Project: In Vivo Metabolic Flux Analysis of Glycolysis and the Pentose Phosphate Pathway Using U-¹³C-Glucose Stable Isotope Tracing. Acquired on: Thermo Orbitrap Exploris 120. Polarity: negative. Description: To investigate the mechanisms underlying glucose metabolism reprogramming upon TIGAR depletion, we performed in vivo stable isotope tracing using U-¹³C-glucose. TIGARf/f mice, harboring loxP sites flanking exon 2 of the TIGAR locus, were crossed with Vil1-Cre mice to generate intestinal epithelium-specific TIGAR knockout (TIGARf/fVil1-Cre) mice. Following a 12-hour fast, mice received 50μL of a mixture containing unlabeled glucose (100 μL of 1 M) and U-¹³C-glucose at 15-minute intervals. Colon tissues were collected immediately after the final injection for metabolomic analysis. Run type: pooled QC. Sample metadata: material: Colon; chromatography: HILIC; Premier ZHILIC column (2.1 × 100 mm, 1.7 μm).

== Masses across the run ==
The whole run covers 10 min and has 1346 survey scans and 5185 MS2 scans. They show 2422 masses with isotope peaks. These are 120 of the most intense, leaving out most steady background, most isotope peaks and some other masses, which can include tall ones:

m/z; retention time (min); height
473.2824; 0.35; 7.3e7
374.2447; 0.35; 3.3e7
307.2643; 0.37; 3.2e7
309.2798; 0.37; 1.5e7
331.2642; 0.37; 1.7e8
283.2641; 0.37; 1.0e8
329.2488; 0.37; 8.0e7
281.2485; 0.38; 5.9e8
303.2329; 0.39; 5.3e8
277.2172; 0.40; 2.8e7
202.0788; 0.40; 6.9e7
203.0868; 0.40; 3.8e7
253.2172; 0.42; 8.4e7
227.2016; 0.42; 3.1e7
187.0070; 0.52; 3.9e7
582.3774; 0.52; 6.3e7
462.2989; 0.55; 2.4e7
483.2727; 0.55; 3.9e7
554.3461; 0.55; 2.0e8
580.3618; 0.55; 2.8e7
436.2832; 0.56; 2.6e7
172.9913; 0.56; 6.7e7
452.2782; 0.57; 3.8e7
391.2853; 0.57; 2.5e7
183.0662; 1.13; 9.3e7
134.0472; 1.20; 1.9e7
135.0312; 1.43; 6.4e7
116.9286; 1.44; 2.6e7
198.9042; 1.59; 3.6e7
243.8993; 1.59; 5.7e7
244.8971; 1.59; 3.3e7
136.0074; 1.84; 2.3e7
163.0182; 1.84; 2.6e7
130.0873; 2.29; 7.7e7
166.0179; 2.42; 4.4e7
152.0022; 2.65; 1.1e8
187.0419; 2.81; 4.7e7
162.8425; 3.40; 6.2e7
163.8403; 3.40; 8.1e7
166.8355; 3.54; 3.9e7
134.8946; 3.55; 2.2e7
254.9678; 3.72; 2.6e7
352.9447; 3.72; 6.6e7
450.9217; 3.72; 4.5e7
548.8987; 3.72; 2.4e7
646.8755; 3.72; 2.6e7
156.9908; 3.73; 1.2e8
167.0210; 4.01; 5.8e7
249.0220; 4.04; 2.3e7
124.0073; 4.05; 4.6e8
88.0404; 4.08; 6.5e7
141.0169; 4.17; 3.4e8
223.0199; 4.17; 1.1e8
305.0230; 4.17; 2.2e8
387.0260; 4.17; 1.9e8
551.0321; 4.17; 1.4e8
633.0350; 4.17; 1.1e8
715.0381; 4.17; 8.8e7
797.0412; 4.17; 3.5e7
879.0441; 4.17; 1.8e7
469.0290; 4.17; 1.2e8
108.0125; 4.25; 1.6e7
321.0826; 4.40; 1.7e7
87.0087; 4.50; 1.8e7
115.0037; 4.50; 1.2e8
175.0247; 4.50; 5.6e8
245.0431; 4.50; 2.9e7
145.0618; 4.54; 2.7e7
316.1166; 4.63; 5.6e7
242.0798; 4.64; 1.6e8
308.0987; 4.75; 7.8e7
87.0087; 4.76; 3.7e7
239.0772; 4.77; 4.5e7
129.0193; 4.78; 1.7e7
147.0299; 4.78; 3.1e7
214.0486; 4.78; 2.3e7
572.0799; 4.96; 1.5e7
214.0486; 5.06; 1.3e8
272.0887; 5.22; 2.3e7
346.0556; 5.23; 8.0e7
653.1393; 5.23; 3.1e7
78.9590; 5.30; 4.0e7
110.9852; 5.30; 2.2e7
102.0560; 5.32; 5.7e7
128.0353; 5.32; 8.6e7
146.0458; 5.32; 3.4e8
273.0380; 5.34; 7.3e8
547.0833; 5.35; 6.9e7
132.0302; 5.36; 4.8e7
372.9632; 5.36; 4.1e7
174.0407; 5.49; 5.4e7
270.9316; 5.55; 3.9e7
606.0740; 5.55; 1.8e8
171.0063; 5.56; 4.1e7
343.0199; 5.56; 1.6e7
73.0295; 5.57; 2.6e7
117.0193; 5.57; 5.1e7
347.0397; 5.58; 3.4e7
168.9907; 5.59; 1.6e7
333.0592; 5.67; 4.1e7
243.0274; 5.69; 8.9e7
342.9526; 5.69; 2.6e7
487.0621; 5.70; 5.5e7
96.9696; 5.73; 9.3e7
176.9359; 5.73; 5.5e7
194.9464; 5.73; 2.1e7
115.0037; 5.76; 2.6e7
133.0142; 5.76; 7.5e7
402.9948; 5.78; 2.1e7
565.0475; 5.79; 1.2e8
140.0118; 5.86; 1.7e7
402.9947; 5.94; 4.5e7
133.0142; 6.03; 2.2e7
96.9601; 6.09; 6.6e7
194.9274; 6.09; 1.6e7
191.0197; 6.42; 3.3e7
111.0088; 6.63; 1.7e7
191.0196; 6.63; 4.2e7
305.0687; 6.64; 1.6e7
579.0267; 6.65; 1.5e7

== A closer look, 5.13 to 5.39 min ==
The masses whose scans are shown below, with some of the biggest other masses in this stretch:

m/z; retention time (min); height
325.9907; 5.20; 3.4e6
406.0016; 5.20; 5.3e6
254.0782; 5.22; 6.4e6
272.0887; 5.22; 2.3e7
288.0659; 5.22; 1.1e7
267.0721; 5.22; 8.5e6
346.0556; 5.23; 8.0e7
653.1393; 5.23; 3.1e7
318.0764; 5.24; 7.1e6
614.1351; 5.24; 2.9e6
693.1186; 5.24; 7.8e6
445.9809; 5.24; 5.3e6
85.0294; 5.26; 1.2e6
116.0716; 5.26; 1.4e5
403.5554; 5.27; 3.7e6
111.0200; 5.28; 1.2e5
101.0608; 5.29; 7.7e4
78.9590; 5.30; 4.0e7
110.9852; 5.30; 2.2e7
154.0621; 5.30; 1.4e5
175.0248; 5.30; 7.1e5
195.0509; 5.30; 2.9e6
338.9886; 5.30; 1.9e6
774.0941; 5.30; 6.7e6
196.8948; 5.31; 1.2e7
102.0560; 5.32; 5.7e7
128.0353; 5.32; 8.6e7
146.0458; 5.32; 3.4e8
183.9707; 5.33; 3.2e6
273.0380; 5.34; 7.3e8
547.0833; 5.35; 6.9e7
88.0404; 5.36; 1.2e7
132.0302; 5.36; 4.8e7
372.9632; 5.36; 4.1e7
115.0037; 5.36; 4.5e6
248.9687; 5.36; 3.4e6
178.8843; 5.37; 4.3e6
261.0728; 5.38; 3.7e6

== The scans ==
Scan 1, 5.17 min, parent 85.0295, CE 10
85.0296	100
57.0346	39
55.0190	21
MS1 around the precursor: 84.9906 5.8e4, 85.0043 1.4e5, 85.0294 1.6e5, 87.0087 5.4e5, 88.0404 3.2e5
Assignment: Composition C4H5O2-; not identified further. Possibly formed in the source. Estimated probability 1.00.
Fragment ions:
m/z 55.0190 C3H3O- (CH2O lost)
m/z 57.0346 C3H5O- (CO lost)
m/z 85.0296 C4H5O2- precursor

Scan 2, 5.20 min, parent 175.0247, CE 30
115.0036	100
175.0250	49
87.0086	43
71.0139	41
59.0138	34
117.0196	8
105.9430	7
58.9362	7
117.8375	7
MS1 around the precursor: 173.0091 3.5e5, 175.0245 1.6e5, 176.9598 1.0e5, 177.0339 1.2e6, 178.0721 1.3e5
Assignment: Composition C6H7O6-; not identified further. Estimated probability 1.00.
Fragment ions:
m/z 59.0138 C2H3O2-
m/z 71.0139 C3H3O2-
m/z 87.0086 C3H3O3- (C3H4O3 lost)
m/z 115.0036 C4H3O4- (C2H4O2 lost)
m/z 117.0196 C4H5O4- (C2H2O2 lost)
m/z 175.0250 C6H7O6- precursor

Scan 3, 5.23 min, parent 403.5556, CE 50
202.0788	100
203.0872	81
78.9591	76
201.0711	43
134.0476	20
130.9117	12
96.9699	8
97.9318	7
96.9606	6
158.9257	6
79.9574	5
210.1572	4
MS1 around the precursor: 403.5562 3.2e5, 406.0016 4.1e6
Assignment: Likely multiply charged ion. Another ion of the same compound would help confirm this. Estimated probability 0.90.

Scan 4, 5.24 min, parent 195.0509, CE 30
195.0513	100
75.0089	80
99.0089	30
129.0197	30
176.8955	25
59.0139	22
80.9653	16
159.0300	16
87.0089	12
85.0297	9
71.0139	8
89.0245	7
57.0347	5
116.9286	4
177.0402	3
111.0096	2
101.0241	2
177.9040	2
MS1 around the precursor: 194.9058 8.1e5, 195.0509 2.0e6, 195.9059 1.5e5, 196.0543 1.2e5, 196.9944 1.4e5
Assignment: C6H12O7, [M-H]-: Gluconic acid or an isomer (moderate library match). O=C(O)C(O)C(O)C(O)C(O)CO. (Organic oxygen compounds / Organooxygen compounds).
Fragment ions:
m/z 57.0347 C3H5O-
m/z 59.0139 C2H3O2-
m/z 71.0139 C3H3O2-
m/z 75.0089 C2H3O3-
m/z 85.0297 C4H5O2-
m/z 87.0089 C3H3O3-
m/z 89.0245 C3H5O3-
m/z 99.0089 C4H3O3-
m/z 101.0241 C4H5O3- (C2H6O4 lost)
m/z 111.0096 C5H3O3-
m/z 129.0197 C5H5O4-
m/z 159.0300 C6H7O5- (2 H2O lost)
m/z 177.0402 C6H9O6- (H2O lost)
m/z 195.0513 C6H11O7- precursor

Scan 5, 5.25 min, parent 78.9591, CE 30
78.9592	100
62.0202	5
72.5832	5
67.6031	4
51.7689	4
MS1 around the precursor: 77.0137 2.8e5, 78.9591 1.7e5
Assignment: Composition O3P-; not identified further. Possibly formed in the source.

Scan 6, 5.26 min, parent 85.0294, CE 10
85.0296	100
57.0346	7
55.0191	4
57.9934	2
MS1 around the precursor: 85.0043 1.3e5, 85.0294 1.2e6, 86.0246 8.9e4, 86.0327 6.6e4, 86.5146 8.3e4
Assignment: Composition C4H5O2-; not identified further. Possibly formed in the source. Estimated probability 1.00.
Fragment ions:
m/z 55.0191 C3H3O- (CH2O lost)
m/z 57.0346 C3H5O- (CO lost)
m/z 85.0296 C4H5O2- precursor

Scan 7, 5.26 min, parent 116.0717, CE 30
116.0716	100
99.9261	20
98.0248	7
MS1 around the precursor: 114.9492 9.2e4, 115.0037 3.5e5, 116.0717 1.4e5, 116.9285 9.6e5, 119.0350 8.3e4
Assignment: C5H10NO2-; most likely C5H11NO2 as [M-H]-. No structure assigned.

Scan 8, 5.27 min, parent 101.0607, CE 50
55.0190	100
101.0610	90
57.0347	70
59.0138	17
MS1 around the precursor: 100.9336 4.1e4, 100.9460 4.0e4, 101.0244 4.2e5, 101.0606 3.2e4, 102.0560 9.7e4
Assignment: C5H9O2-; most likely C5H10O2 as [M-H]-. No structure assigned. Estimated probability 0.95.
Candidates for C5H10O2 [M-H]-, with the chance of each:
Propyl acetate, CCCOC(C)=O, p=0.11
1-propan-2-yloxyethenol, C=C(O)OC(C)C, p=0.03
something else, p=0.86
Fragment ions:
m/z 55.0190 C3H3O- (C2H6O lost)
m/z 57.0347 C3H5O- (C2H4O lost)
m/z 59.0138 C2H3O2- (C3H6 lost)
m/z 101.0610 C5H9O2- precursor

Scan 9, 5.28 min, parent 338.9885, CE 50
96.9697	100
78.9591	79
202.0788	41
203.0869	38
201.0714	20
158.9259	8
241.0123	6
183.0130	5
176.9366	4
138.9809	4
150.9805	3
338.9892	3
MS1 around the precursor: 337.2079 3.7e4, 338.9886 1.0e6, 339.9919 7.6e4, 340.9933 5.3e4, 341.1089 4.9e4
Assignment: Tentative composition C6H13O12P2-. Estimated probability 0.54.
Candidates for C6H14O12P2 [M-H]-, with the chance of each:
1,6-di-O-phosphono-fructose, O=C(COP(=O)(O)O)C(O)C(O)C(O)COP(=O)(O)O, p=0.45
something else, p=0.55
Fragment ions:
m/z 78.9591 O3P-
m/z 96.9697 H2O4P-
m/z 241.0123 C6H10O8P- (H3PO4 lost)
m/z 338.9892 C6H13O12P2- precursor

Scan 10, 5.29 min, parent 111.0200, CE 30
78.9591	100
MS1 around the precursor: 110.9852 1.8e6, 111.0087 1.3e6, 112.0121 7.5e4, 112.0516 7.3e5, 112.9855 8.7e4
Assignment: Composition C4H3N2O2-; not identified further. Much of the strong signal is not assigned to this ion. The spectrum may be mixed.

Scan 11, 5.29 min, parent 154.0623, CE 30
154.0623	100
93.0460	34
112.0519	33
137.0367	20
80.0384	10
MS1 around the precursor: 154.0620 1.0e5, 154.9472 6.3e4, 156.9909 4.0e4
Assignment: Likely histidine, NC(Cc1c[nH]cn1)C(=O)O (C6H9N3O2, [M-H]-). Estimated probability 0.73. Class: Carboxylic acids and derivatives.
Candidates for C6H9N3O2 [M-H]-, with the chance of each:
histidine, NC(Cc1c[nH]cn1)C(=O)O, p=0.73
NC(Cc1cn2n1C2)C(=O)O, p=0.14
3-Imidazolyl-alanine, NC(Cc1ncc[nH]1)C(=O)O, p=0.04
2-amino-3-(4H-pyrazol-3-yl)propanoic acid, NC(CC1=NN=CC1)C(=O)O, p=0.03
something else, p=0.06
Fragment ions:
m/z 80.0384 C4H4N2-•
m/z 93.0460 C5H5N2- (CH3NO2 lost)
m/z 112.0519 C4H6N3O- (C2H2O lost)
m/z 137.0367 C6H5N2O2- (NH3 lost)
m/z 154.0623 C6H8N3O2- precursor

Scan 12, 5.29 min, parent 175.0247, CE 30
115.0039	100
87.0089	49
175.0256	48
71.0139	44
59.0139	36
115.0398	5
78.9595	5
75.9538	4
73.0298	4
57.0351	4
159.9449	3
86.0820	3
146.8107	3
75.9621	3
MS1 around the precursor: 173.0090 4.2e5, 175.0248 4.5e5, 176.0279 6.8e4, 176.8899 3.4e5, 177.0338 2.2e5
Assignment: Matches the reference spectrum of Ascorbic acid. Formula C6H8O6, ion [M-H]-, structure O=C1OC(C(O)CO)C(O)=C1O. Could also be OCC(O)c1oc(O)c(O)c1O. Belongs to Dihydrofurans.
Fragment ions:
m/z 57.0351 C3H5O-
m/z 59.0139 C2H3O2-
m/z 71.0139 C3H3O2-
m/z 73.0298 C3H5O2-
m/z 87.0089 C3H3O3- (C3H4O3 lost)
m/z 115.0039 C4H3O4- (C2H4O2 lost)
m/z 175.0256 C6H7O6- precursor

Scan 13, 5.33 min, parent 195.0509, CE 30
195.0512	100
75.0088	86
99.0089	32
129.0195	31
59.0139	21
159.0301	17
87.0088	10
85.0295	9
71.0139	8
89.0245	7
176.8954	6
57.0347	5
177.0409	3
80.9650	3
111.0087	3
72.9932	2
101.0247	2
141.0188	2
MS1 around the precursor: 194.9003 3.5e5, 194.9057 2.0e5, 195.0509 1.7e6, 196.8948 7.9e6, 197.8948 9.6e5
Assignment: Formula C6H12O7, ion [M-H]-. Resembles Gluconic acid (O=C(O)C(O)C(O)C(O)C(O)CO) but not peak for peak; possibly an isomer. Compound class: Organic oxygen compounds / Organooxygen compounds.
Fragment ions:
m/z 57.0347 C3H5O-
m/z 59.0139 C2H3O2-
m/z 71.0139 C3H3O2-
m/z 72.9932 C2HO3-
m/z 75.0088 C2H3O3-
m/z 85.0295 C4H5O2-
m/z 87.0088 C3H3O3-
m/z 89.0245 C3H5O3-
m/z 99.0089 C4H3O3-
m/z 101.0247 C4H5O3- (C2H6O4 lost)
m/z 111.0087 C5H3O3-
m/z 129.0195 C5H5O4-
m/z 141.0188 C6H5O4- (3 H2O lost)
m/z 159.0301 C6H7O5- (2 H2O lost)
m/z 177.0409 C6H9O6- (H2O lost)
m/z 195.0512 C6H11O7- precursor

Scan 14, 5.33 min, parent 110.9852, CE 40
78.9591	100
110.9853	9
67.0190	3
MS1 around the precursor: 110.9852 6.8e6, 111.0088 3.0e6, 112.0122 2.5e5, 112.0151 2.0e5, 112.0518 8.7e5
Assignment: Likely Methyl dihydrogen phosphate, COP(=O)(O)O (CH5O4P, [M-H]-). Estimated probability 0.74.
Candidates for CH5O4P [M-H]-, with the chance of each:
Methyl dihydrogen phosphate, COP(=O)(O)O, p=0.74
something else, p=0.26
Fragment ions:
m/z 78.9591 O3P- metaphosphate
m/z 110.9853 CH4O4P- precursor

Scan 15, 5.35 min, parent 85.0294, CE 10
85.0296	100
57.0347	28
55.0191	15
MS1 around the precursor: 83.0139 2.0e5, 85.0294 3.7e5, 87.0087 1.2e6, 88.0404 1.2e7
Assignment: Composition C4H5O2-; not identified further. Possibly formed in the source. Estimated probability 1.00.
Fragment ions:
m/z 55.0191 C3H3O- (CH2O lost)
m/z 57.0347 C3H5O- (CO lost)
m/z 85.0296 C4H5O2- precursor

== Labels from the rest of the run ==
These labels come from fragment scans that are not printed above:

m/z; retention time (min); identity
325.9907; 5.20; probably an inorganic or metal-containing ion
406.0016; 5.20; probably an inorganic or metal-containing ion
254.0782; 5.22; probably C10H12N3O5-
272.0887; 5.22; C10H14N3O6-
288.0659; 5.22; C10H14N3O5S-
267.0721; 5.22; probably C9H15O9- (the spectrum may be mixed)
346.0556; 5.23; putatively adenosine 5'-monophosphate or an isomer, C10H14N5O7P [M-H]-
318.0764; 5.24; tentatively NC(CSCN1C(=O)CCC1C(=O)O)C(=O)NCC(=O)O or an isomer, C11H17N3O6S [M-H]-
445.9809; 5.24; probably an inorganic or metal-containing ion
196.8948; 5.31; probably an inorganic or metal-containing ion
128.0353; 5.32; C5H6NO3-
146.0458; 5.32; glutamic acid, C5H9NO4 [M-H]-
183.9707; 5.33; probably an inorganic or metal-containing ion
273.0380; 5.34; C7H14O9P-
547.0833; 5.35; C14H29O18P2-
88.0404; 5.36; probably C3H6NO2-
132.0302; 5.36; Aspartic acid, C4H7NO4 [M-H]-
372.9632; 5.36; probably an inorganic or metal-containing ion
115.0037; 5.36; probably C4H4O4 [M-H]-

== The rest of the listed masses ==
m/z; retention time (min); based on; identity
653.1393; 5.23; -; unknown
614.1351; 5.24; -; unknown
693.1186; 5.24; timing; probably [2M-H]- of the molecule that gives 346.0556 (putatively adenosine 5'-monophosphate or an isomer)
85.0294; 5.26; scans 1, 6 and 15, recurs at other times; C4H5O2- (perhaps background, or a peak's tail)
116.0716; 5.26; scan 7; probably C5H11NO2 [M-H]-
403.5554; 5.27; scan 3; probably a multiply charged ion
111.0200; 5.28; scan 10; probably C4H3N2O2- (the spectrum may be mixed)
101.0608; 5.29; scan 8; probably C5H10O2 [M-H]-
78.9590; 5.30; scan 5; probably O3P-
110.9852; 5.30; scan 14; likely Methyl dihydrogen phosphate, CH5O4P [M-H]-
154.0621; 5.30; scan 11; likely histidine, C6H9N3O2 [M-H]-
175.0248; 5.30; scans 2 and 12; putatively Ascorbic acid or an isomer, C6H8O6 [M-H]-
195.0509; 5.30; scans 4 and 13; tentatively Gluconic acid or an isomer, C6H12O7 [M-H]-
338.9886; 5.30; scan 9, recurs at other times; tentatively C6H13O12P2- (perhaps background, or a peak's tail)
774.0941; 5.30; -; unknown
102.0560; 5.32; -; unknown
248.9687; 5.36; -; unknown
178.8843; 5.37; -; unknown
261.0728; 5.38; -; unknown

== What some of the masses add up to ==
- At 5.23 min, 2 masses probably come from one molecule, putatively adenosine 5'-monophosphate or an isomer (C10H14N5O7P): 346.0556 [M-H]- and 693.1186 [2M-H]-.